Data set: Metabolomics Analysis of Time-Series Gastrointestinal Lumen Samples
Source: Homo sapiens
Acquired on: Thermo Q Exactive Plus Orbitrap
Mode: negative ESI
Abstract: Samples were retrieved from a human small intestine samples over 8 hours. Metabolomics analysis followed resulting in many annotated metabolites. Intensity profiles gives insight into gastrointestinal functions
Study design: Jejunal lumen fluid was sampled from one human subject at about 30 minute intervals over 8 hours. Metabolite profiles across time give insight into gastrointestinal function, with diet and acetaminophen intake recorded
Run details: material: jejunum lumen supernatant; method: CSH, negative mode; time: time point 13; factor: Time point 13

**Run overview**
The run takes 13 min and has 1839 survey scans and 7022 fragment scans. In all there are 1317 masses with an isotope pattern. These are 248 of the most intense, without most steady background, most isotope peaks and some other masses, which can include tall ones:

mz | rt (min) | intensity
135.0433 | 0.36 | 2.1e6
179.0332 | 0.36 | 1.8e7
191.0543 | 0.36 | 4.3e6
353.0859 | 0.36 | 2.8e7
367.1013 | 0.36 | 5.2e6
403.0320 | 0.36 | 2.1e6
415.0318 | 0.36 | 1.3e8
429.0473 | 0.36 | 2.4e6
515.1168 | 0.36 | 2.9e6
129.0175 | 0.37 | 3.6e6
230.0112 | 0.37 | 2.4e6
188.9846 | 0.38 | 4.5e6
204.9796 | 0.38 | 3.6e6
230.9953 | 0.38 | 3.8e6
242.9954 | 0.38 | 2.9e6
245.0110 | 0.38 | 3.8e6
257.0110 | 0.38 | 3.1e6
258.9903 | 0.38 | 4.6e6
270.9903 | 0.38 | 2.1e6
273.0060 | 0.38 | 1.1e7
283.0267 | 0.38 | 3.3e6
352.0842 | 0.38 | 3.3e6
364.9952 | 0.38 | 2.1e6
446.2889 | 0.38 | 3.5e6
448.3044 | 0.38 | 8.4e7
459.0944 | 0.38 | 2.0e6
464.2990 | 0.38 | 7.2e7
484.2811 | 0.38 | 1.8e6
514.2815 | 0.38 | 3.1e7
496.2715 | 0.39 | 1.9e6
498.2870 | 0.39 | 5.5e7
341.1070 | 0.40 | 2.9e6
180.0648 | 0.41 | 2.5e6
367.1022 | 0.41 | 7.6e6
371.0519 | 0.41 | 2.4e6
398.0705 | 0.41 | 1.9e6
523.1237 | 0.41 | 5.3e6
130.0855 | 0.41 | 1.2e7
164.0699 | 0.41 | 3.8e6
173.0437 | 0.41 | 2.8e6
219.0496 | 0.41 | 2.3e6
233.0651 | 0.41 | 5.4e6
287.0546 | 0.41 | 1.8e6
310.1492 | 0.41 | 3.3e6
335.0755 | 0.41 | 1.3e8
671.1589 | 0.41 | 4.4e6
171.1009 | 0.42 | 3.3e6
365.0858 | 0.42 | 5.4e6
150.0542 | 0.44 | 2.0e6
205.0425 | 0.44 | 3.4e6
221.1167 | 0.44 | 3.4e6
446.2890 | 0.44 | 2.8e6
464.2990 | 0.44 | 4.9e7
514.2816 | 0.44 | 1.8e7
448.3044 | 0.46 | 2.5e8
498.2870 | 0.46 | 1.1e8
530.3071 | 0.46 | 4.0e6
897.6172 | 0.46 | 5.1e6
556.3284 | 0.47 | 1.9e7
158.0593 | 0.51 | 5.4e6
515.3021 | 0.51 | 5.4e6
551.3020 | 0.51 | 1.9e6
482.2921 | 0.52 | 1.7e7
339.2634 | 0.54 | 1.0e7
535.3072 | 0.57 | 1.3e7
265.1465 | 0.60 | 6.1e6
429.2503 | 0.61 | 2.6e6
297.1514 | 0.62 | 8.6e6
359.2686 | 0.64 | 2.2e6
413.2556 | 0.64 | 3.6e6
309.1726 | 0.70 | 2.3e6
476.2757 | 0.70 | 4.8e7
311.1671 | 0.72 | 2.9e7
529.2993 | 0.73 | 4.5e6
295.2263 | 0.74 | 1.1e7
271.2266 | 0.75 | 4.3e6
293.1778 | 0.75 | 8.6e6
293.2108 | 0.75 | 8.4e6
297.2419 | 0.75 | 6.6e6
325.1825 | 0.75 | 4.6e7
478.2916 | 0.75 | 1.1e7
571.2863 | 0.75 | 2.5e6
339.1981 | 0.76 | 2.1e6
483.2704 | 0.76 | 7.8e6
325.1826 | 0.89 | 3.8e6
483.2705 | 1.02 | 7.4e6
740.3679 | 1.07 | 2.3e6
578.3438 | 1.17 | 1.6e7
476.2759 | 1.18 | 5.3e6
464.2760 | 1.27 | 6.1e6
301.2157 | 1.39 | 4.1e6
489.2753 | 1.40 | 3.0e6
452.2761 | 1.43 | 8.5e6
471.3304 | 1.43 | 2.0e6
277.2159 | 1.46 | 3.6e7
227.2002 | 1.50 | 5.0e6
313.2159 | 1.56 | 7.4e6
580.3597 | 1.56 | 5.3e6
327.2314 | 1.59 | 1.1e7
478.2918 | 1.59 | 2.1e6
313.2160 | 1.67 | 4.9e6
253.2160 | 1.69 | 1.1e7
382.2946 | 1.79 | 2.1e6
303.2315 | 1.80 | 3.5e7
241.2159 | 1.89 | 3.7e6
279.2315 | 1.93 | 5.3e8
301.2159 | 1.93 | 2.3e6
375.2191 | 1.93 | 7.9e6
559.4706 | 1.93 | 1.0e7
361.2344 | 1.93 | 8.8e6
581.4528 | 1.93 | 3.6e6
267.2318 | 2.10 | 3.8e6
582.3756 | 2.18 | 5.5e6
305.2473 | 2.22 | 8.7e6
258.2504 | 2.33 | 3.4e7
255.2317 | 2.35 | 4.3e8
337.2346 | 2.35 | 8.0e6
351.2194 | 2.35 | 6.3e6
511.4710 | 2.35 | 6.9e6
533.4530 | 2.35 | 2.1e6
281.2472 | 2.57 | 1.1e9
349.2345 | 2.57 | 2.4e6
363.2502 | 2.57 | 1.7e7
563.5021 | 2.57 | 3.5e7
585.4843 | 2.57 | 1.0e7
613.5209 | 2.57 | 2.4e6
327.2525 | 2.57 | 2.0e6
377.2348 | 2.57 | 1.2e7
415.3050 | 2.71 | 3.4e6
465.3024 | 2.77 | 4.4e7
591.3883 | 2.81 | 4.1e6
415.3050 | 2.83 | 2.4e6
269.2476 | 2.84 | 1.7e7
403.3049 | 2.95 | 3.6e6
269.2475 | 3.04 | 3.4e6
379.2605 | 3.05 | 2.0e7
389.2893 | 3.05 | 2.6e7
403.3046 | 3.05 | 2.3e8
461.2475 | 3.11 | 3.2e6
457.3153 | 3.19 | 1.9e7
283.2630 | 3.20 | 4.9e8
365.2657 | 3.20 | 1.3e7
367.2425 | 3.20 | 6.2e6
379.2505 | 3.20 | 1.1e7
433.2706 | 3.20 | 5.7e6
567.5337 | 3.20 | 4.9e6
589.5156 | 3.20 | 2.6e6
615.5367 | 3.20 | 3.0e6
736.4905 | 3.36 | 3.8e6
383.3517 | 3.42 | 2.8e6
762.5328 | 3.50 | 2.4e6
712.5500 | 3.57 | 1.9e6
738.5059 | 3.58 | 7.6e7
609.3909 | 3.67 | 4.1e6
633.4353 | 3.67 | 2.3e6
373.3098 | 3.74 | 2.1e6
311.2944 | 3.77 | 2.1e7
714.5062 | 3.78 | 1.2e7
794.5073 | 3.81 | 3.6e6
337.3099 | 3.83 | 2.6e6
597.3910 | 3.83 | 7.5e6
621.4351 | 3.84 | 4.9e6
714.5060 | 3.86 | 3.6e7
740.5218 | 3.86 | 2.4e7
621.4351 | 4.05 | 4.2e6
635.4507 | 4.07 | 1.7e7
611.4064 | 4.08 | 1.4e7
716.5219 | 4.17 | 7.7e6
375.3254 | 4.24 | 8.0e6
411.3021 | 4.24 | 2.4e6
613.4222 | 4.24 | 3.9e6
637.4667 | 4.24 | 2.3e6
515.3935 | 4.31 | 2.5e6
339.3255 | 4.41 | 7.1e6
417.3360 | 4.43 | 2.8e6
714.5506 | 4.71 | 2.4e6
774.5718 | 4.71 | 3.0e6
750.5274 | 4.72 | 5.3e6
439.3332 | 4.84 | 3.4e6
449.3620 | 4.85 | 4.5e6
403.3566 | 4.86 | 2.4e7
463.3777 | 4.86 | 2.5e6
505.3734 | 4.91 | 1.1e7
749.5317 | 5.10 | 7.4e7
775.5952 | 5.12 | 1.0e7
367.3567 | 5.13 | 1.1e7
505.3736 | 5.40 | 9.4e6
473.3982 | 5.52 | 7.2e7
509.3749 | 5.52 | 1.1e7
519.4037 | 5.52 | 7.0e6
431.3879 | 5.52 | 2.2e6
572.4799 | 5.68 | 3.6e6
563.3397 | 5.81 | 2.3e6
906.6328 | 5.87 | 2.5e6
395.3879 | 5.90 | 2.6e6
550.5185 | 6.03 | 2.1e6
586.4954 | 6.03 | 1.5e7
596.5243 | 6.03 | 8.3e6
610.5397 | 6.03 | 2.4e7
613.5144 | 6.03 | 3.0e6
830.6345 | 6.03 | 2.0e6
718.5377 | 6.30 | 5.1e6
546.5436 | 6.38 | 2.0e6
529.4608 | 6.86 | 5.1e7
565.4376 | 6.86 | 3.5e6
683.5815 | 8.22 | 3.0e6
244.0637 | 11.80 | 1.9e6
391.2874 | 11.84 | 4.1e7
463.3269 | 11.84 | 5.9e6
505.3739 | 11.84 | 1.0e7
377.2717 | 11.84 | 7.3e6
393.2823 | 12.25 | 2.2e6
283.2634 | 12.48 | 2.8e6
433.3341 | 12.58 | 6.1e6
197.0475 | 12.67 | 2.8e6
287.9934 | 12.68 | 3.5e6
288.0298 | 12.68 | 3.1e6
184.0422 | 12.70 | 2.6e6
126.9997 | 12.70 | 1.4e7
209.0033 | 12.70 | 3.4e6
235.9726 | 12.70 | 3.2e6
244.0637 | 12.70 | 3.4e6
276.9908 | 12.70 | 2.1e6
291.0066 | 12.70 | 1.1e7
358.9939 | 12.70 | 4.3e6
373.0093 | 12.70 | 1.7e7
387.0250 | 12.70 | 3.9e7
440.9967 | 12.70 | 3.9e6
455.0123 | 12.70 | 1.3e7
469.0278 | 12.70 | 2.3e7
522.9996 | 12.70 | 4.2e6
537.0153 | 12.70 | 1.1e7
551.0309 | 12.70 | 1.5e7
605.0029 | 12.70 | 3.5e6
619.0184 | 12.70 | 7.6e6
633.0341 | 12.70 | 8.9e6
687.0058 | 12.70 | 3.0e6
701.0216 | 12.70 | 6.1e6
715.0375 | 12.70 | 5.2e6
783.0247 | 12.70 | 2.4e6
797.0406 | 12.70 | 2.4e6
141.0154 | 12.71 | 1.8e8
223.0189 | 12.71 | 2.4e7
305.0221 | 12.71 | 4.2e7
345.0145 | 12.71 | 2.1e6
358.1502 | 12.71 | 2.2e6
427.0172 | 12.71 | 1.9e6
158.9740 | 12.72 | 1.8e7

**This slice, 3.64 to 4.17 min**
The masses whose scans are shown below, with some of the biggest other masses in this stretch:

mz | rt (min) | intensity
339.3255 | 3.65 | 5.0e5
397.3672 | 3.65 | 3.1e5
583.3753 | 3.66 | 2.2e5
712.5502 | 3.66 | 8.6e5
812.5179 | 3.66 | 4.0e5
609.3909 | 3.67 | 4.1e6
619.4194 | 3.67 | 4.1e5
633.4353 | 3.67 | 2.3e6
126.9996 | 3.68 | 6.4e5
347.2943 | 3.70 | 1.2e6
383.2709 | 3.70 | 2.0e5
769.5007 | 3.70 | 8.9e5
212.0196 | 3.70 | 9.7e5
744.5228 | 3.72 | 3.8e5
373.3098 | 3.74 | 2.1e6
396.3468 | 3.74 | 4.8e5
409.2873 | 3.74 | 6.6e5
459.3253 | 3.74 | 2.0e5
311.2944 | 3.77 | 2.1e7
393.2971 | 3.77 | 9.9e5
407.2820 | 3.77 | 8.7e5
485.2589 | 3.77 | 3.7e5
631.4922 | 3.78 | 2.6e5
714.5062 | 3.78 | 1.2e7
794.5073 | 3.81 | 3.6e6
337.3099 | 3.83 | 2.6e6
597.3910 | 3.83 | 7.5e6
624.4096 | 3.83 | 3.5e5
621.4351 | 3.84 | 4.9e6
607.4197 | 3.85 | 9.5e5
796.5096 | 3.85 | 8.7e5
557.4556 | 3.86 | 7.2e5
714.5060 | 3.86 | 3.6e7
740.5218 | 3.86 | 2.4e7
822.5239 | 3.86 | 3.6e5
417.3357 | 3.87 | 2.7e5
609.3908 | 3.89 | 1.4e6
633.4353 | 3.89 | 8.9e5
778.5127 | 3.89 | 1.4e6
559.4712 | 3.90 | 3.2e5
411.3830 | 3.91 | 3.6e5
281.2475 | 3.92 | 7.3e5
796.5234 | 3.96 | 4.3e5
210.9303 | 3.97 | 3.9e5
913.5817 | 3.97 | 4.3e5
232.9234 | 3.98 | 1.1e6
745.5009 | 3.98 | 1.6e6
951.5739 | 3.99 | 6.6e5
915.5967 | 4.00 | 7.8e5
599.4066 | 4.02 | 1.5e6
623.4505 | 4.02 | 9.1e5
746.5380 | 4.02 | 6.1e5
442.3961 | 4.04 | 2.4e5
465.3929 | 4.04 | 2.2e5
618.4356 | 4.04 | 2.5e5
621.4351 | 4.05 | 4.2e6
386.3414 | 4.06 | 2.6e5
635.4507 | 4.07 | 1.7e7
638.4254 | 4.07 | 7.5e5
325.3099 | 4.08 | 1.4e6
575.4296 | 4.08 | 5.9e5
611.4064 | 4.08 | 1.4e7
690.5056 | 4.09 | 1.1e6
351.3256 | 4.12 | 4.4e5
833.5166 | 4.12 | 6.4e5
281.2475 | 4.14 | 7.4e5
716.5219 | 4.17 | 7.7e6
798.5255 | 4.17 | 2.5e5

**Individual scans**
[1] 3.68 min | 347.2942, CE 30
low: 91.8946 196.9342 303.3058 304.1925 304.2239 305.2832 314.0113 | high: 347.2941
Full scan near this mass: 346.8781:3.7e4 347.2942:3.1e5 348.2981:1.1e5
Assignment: Tentatively 5-Heptadecylresorcinol, CCCCCCCCCCCCCCCCCc1cc(O)cc(O)c1 or a related isomer (C23H40O2, [M-H]-).

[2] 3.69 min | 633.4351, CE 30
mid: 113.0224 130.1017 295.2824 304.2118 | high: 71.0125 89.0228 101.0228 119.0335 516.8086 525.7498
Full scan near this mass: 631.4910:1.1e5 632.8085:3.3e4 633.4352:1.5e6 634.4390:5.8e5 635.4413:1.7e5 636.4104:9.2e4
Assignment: Tentative composition C37H61O8-. A better scan would help confirm this.
Assigned peaks: m/z 71.0125 C3H3O2-; m/z 89.0228 C3H5O3-; m/z 101.0228 C4H5O3-; m/z 119.0335 C4H7O4-

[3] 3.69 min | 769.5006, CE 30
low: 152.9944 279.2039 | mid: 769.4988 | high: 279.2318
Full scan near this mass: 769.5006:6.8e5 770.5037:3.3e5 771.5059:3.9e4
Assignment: C42H74O10P-; most likely C42H75O10P as [M-H]-. No structure assigned. Likely class: Glycerophospholipids.
Assigned peaks: m/z 279.2318 C18H31O2-; m/z 769.4988 C42H74O10P- precursor

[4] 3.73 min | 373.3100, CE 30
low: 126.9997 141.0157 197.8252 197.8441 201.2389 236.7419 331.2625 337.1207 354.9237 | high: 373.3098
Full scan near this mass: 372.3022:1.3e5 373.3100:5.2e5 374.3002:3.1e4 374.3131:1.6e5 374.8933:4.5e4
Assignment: Tentative composition C25H41O2-.

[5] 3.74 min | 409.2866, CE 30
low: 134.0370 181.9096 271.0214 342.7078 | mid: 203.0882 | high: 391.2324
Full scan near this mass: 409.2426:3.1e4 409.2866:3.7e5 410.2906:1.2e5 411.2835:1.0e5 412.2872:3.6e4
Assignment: Tentative composition C25H42ClO2-. Another ion of the same compound would help confirm this. Much of the strong signal is not assigned to this ion.

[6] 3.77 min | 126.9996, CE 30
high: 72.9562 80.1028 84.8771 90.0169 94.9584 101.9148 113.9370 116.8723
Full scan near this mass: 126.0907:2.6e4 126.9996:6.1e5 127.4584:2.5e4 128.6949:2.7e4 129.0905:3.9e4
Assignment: Reads as inorganic or metal-containing ion.

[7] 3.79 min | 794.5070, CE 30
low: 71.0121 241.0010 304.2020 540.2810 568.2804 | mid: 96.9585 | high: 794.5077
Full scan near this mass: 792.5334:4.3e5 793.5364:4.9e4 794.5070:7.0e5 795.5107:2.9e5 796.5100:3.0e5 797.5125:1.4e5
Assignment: C40H76NO12S-; most likely C40H77NO12S as [M-H]-. No structure assigned. Likely class: Sphingolipids.
Assigned peaks: m/z 96.9585 HO4S-; m/z 241.0010 C6H9O8S-; m/z 540.2810 C24H46NO10S-; m/z 794.5077 C40H76NO12S- precursor

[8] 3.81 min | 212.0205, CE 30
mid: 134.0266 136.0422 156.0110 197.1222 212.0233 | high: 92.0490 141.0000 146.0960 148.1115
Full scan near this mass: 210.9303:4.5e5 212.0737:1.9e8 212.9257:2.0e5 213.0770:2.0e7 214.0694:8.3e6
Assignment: No formula scored well. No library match.

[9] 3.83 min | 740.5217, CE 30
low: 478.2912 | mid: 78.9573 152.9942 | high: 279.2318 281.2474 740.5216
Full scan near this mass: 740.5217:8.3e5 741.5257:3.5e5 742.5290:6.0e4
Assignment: C41H75NO8P-; most likely C41H76NO8P as [M-H]-. No structure assigned. Likely class: Glycerophospholipids.
Assigned peaks: m/z 152.9942 C3H6O5P-; m/z 279.2318 C18H31O2-; m/z 281.2474 C18H33O2-; m/z 740.5216 C41H75NO8P- precursor

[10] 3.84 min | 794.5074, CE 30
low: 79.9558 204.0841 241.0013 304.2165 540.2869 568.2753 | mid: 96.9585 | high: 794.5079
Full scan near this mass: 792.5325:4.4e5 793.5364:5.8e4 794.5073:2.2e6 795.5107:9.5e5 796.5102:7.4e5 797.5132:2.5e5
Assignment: C40H76NO12S-; most likely C40H77NO12S as [M-H]-. No structure assigned. Likely class: Sphingolipids.
Assigned peaks: m/z 96.9585 HO4S-; m/z 204.0841 C12H14NS-; m/z 241.0013 C6H9O8S-; m/z 304.2165 C23H28-•; m/z 568.2753 C25H46NO11S-; m/z 794.5079 C40H76NO12S- precursor

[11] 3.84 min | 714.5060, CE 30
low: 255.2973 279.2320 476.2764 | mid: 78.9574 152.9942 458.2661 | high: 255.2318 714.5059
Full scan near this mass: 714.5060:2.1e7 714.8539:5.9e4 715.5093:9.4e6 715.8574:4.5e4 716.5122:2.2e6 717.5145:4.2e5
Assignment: Composition C39H73NO8P-; not identified further. Likely class: Glycerophospholipids.
Assigned peaks: m/z 152.9942 C3H6O5P-; m/z 255.2318 C16H31O2-; m/z 458.2661 C23H41NO6P-; m/z 714.5059 C39H73NO8P- precursor

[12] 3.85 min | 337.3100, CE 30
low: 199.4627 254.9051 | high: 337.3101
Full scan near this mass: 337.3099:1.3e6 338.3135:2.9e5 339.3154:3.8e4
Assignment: Tentative composition C22H41O2-. A better scan would help confirm this.

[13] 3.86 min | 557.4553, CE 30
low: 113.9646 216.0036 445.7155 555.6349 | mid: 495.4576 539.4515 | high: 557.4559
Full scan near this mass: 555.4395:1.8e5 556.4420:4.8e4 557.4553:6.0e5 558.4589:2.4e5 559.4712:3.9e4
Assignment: Tentative composition C36H61O4-.

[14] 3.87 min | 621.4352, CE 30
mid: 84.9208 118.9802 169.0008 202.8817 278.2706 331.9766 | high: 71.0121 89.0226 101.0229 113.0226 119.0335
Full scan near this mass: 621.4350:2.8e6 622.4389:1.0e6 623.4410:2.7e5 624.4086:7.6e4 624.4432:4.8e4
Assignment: Tentative composition C36H61O8-. A better scan would help confirm this. Much of the strong signal is not assigned to this ion.

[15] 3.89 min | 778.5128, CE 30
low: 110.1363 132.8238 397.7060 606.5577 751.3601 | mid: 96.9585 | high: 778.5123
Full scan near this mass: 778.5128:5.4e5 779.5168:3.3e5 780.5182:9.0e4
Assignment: Probably SHexCer 34:1;O2, C40H77NO11S, as [M-H]-.
Assigned peaks: m/z 96.9585 HO4S-; m/z 778.5123 C40H76NO11S- precursor

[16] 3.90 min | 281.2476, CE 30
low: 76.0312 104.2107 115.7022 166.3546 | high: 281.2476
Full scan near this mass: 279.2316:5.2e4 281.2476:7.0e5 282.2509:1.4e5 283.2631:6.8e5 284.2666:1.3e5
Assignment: Composition C18H33O2-; not identified further. A better scan would help confirm this.

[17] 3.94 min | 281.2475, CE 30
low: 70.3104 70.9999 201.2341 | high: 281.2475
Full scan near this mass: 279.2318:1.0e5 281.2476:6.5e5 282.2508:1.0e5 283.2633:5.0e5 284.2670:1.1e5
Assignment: Composition C18H33O2-; not identified further. A better scan would help confirm this.

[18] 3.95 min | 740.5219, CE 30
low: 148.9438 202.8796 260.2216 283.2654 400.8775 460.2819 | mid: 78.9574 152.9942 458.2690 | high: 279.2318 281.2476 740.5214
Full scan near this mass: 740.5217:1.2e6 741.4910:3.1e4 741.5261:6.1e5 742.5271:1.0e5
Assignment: C41H75NO8P-; most likely C41H76NO8P as [M-H]-. No structure assigned. Likely class: Glycerophospholipids.
Assigned peaks: m/z 152.9942 C3H6O5P-; m/z 279.2318 C18H31O2-; m/z 281.2476 C18H33O2-; m/z 740.5214 C41H75NO8P- precursor

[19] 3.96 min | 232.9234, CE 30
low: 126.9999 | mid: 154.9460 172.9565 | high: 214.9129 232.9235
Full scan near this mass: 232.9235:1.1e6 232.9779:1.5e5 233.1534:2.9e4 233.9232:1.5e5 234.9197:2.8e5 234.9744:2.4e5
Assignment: Reads as inorganic or metal-containing ion.

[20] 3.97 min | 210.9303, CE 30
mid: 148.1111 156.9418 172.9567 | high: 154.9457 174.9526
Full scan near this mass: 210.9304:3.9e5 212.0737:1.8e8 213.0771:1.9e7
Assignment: Reads as inorganic or metal-containing ion.

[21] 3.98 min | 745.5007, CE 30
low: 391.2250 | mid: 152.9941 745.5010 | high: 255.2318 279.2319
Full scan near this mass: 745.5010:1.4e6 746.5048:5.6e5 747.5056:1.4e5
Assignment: C40H74O10P-; most likely C40H75O10P as [M-H]-. No structure assigned. Likely class: Glycerophospholipids.
Assigned peaks: m/z 152.9941 C3H6O5P-; m/z 255.2318 C16H31O2-; m/z 279.2319 C18H31O2-; m/z 745.5010 C40H74O10P- precursor

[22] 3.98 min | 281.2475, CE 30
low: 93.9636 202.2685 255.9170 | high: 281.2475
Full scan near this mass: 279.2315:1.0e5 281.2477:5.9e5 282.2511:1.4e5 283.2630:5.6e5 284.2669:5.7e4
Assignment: Composition C18H33O2-; not identified further. A better scan would help confirm this.

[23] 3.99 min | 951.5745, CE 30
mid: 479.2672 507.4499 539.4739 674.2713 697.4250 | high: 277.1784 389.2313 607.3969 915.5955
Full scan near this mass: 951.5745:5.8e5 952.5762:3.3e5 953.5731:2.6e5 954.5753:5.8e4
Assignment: C56H84ClO10-; most likely C56H84O10 as [M+Cl]-. No structure assigned.
Ranked candidates for C56H84O10 [M+Cl]-: CC(C)(C)c1cc(CCC(=O)OCC(CO)(COC(=O)CCc2cc(C(C)(C)C)c(O)c(C(C)(C)C)c2)COC(=O)CCc2cc(C(C)(C)C)c(O)c(C(C)(C)C)c2)cc(C(C)(C)C)c1O 0.50; not listed 0.50
Assigned peaks: m/z 277.1784 C17H25O3-; m/z 389.2313 C23H33O5-; m/z 479.2672 C31H40ClO2-; m/z 697.4250 C41H61O9-; m/z 915.5955 C56H83O10-

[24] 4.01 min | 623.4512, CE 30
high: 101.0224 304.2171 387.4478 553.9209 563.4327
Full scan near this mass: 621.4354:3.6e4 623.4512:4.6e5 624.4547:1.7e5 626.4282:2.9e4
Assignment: Tentative composition C36H63O8-.

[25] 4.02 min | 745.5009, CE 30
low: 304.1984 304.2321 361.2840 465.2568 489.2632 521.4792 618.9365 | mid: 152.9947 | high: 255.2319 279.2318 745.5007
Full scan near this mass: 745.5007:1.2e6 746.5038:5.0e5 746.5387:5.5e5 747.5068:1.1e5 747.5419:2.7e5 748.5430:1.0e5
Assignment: Fragments are those of a phosphatidylglycerol (or its isomer BMP). Mass fits PG 16:0_18:2, C40H75O10P, as [M-H]-.
Assigned peaks: m/z 152.9947 C3H6O5P-; m/z 255.2319 C16H31O2-; m/z 279.2318 C18H31O2-; m/z 745.5007 C40H74O10P- precursor

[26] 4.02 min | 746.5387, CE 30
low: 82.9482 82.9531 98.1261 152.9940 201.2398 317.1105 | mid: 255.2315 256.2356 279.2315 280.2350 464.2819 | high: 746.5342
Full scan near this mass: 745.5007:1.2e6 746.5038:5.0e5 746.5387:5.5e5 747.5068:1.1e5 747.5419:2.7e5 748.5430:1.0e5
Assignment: [M-H]- of C44H77NO6S; probably CCCCCCCCC=CCCCCCCCC(=O)OC1CCC2(C)C(CCC3C2CCC2(C)C(C(C)CCC(=O)NCCS(=O)(=O)O)CCC32)C1 or a near isomer. Likely class: Steroids and steroid derivatives.
Assigned peaks: m/z 255.2315 C16H31O2-; m/z 279.2315 C18H31O2-; m/z 464.2819 C26H42NO4S-; m/z 746.5342 C44H76NO6S- precursor

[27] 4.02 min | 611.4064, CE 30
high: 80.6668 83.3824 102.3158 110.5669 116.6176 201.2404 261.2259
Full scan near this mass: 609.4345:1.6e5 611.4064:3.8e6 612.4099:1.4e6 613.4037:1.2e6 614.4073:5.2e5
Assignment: Tentative composition C35H60ClO6-. Another ion of the same compound would help confirm this. Much of the strong signal is not assigned to this ion.

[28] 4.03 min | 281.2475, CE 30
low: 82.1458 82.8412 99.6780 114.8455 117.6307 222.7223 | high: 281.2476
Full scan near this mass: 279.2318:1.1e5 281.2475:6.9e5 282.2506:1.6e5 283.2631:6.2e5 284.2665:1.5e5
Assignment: Tentative composition C18H33O2-. A better scan would help confirm this.

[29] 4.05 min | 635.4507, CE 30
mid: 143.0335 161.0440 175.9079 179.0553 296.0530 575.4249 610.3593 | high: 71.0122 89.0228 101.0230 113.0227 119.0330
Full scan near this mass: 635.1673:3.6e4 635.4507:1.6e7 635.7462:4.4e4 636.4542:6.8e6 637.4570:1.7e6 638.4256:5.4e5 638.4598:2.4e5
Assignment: Appears at about the same time as scan 27, and the two masses fit one molecule, C35H60O6, as [M+Cl]- there and [M+CH3COO]- here. Tentatively Daucosterol, CCC(CCC(C)C1CCC2C3CC=C4CC(OC5OC(CO)C(O)C(O)C5O)CCC4(C)C3CCC12C)C(C)C or a related isomer (C35H60O6, [M+CH3COO]-). Likely class: Steroids and steroid derivatives.
Assigned peaks: m/z 89.0228 C3H5O3-; m/z 101.0230 C4H5O3-; m/z 113.0227 C5H5O3-; m/z 143.0335 C6H7O4-; m/z 161.0440 C6H9O5-; m/z 179.0553 C6H11O6-; m/z 575.4249 C35H59O6-

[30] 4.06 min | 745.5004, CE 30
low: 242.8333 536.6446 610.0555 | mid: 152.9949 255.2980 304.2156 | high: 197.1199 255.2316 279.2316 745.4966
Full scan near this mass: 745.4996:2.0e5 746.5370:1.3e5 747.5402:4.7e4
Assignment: Fragments are those of a phosphatidylglycerol (or its isomer BMP). Mass fits PG 16:0_18:2, C40H75O10P, as [M-H]-.
Assigned peaks: m/z 152.9949 C3H6O5P-; m/z 255.2316 C16H31O2-; m/z 279.2316 C18H31O2-; m/z 745.4966 C40H74O10P- precursor

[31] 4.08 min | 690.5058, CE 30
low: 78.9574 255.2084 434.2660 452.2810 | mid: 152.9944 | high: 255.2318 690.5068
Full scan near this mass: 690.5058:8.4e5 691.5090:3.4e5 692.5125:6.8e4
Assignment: Composition C37H73NO8P-; not identified further. Likely class: Glycerophospholipids.
Assigned peaks: m/z 152.9944 C3H6O5P-; m/z 255.2318 C16H31O2-; m/z 690.5068 C37H73NO8P- precursor

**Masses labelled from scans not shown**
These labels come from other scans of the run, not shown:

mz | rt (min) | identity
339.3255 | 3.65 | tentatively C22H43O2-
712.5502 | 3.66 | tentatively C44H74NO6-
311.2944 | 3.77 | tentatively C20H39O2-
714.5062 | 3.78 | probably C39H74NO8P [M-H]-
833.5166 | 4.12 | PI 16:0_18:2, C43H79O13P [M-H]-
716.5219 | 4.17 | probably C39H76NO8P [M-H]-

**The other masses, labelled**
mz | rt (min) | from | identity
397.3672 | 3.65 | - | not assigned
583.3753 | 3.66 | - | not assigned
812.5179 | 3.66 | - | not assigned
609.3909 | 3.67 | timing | probably [M+Cl]- of the molecule that gives 633.4353 (tentatively C35H58O6)
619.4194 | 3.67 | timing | probably [M+HCOO]- of the molecule that gives 633.4353 (tentatively C35H58O6)
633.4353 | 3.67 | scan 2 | tentatively C37H61O8-, which with 619.4194 and 609.3909 fits [M+CH3COO]- of C35H58O6
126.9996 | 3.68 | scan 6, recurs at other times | probably an inorganic or metal-containing ion (perhaps background, or a peak's tail)
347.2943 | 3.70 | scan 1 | tentatively 5-Heptadecylresorcinol or an isomer, C23H40O2 [M-H]-
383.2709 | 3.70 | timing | probably [M+Cl]- of the molecule that gives 347.2943 (tentatively 5-Heptadecylresorcinol or an isomer)
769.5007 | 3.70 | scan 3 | probably C42H75O10P [M-H]-
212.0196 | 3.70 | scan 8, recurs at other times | not assigned (perhaps background, or a peak's tail)
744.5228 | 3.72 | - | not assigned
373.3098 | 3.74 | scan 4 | tentatively C25H41O2-
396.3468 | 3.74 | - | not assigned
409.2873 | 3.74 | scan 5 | tentatively C25H42ClO2- (the spectrum may be mixed)
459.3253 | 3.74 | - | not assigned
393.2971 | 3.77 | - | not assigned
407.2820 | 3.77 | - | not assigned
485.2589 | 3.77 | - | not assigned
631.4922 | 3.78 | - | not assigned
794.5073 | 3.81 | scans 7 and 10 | probably C40H77NO12S [M-H]-
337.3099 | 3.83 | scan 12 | tentatively C22H41O2-
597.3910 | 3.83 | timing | probably [M+Cl]- of the molecule that gives 621.4351 (tentatively C34H58O6)
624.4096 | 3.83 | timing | probably [M+NO3]- of the molecule that gives 621.4351 (tentatively C34H58O6)
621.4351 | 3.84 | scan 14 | tentatively C36H61O8- (the spectrum may be mixed), which with 607.4197, 597.3910 and 624.4096 fits [M+CH3COO]- of C34H58O6
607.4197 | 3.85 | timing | probably [M+HCOO]- of the molecule that gives 621.4351 (tentatively C34H58O6)
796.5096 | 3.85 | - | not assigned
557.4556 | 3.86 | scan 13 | tentatively C36H61O4-
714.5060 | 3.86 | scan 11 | C39H73NO8P-
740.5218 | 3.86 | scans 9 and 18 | probably C41H76NO8P [M-H]-
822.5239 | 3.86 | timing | probably [M-H+CH3COONa]- of the molecule that gives 740.5218 (C41H76NO8P)
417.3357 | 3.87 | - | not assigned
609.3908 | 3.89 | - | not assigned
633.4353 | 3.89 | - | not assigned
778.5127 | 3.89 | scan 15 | likely SHexCer 34:1;O2, C40H77NO11S [M-H]-
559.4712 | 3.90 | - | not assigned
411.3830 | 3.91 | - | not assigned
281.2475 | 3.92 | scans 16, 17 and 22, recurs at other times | probably C18H33O2- (perhaps background, or a peak's tail)
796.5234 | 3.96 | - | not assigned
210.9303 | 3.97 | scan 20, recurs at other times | probably an inorganic or metal-containing ion (perhaps background, or a peak's tail)
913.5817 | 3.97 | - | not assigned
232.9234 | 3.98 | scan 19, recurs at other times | probably an inorganic or metal-containing ion (perhaps background, or a peak's tail)
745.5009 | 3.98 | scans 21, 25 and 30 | PG 16:0_18:2 or its isomer BMP, C40H75O10P [M-H]-
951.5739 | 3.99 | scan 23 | probably C56H84O10 [M+Cl]-
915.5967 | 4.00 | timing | probably [M-H]- of the molecule that gives 951.5739 (C56H84O10)
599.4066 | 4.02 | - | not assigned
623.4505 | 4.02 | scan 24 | tentatively C36H63O8-
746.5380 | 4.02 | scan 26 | likely CCCCCCCCC=CCCCCCCCC(=O)OC1CCC2(C)C(CCC3C2CCC2(C)C(C(C)CCC(=O)NCCS(=O)(=O)O)CCC32)C1 or an isomer, C44H77NO6S [M-H]-
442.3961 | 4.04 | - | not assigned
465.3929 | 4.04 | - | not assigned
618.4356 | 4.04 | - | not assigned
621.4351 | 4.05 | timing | probably [M+HCOO]- of the molecule that gives 635.4507 (tentatively Daucosterol or an isomer)
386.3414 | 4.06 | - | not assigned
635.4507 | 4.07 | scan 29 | tentatively Daucosterol or an isomer, C35H60O6 [M+CH3COO]-
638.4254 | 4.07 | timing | probably [M+NO3]- of the molecule that gives 635.4507 (tentatively Daucosterol or an isomer)
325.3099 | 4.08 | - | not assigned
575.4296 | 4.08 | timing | probably [M-H]- of the molecule that gives 635.4507 (tentatively Daucosterol or an isomer)
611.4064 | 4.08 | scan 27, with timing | probably [M+Cl]- of the molecule that gives 635.4507 (tentatively Daucosterol or an isomer)
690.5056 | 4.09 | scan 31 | C37H73NO8P-
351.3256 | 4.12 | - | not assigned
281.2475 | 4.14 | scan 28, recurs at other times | tentatively C18H33O2- (perhaps background, or a peak's tail)
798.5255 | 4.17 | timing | probably [M-H+CH3COONa]- of the molecule that gives 716.5219 (C39H76NO8P)

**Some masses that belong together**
- At 3.67 min, 3 masses probably come from one molecule, C35H58O6: 633.4353 [M+CH3COO]-, 619.4194 [M+HCOO]- and 609.3909 [M+Cl]-.
- At 3.70 min, 2 masses probably come from one molecule, tentatively 5-Heptadecylresorcinol or an isomer (C23H40O2): 347.2943 [M-H]- and 383.2709 [M+Cl]-.
- At 3.84 min, 4 masses probably come from one molecule, C34H58O6: 621.4351 [M+CH3COO]-, 607.4197 [M+HCOO]-, 597.3910 [M+Cl]- and 624.4096 [M+NO3]-.
- At 3.86 min, 2 masses probably come from one molecule, C41H76NO8P: 740.5218 [M-H]- and 822.5239 [M-H+CH3COONa]-.
- At 3.99 min, 2 masses probably come from one molecule, C56H84O10: 951.5739 [M+Cl]- and 915.5967 [M-H]-.
- At 4.07 min, 5 masses probably come from one molecule, tentatively Daucosterol or an isomer (C35H60O6): 635.4507 [M+CH3COO]-, 575.4296 [M-H]-, 621.4351 [M+HCOO]-, 611.4064 [M+Cl]- and 638.4254 [M+NO3]-.
- At 4.17 min, 2 masses probably come from one molecule, C39H76NO8P: 716.5219 [M-H]- and 798.5255 [M-H+CH3COONa]-.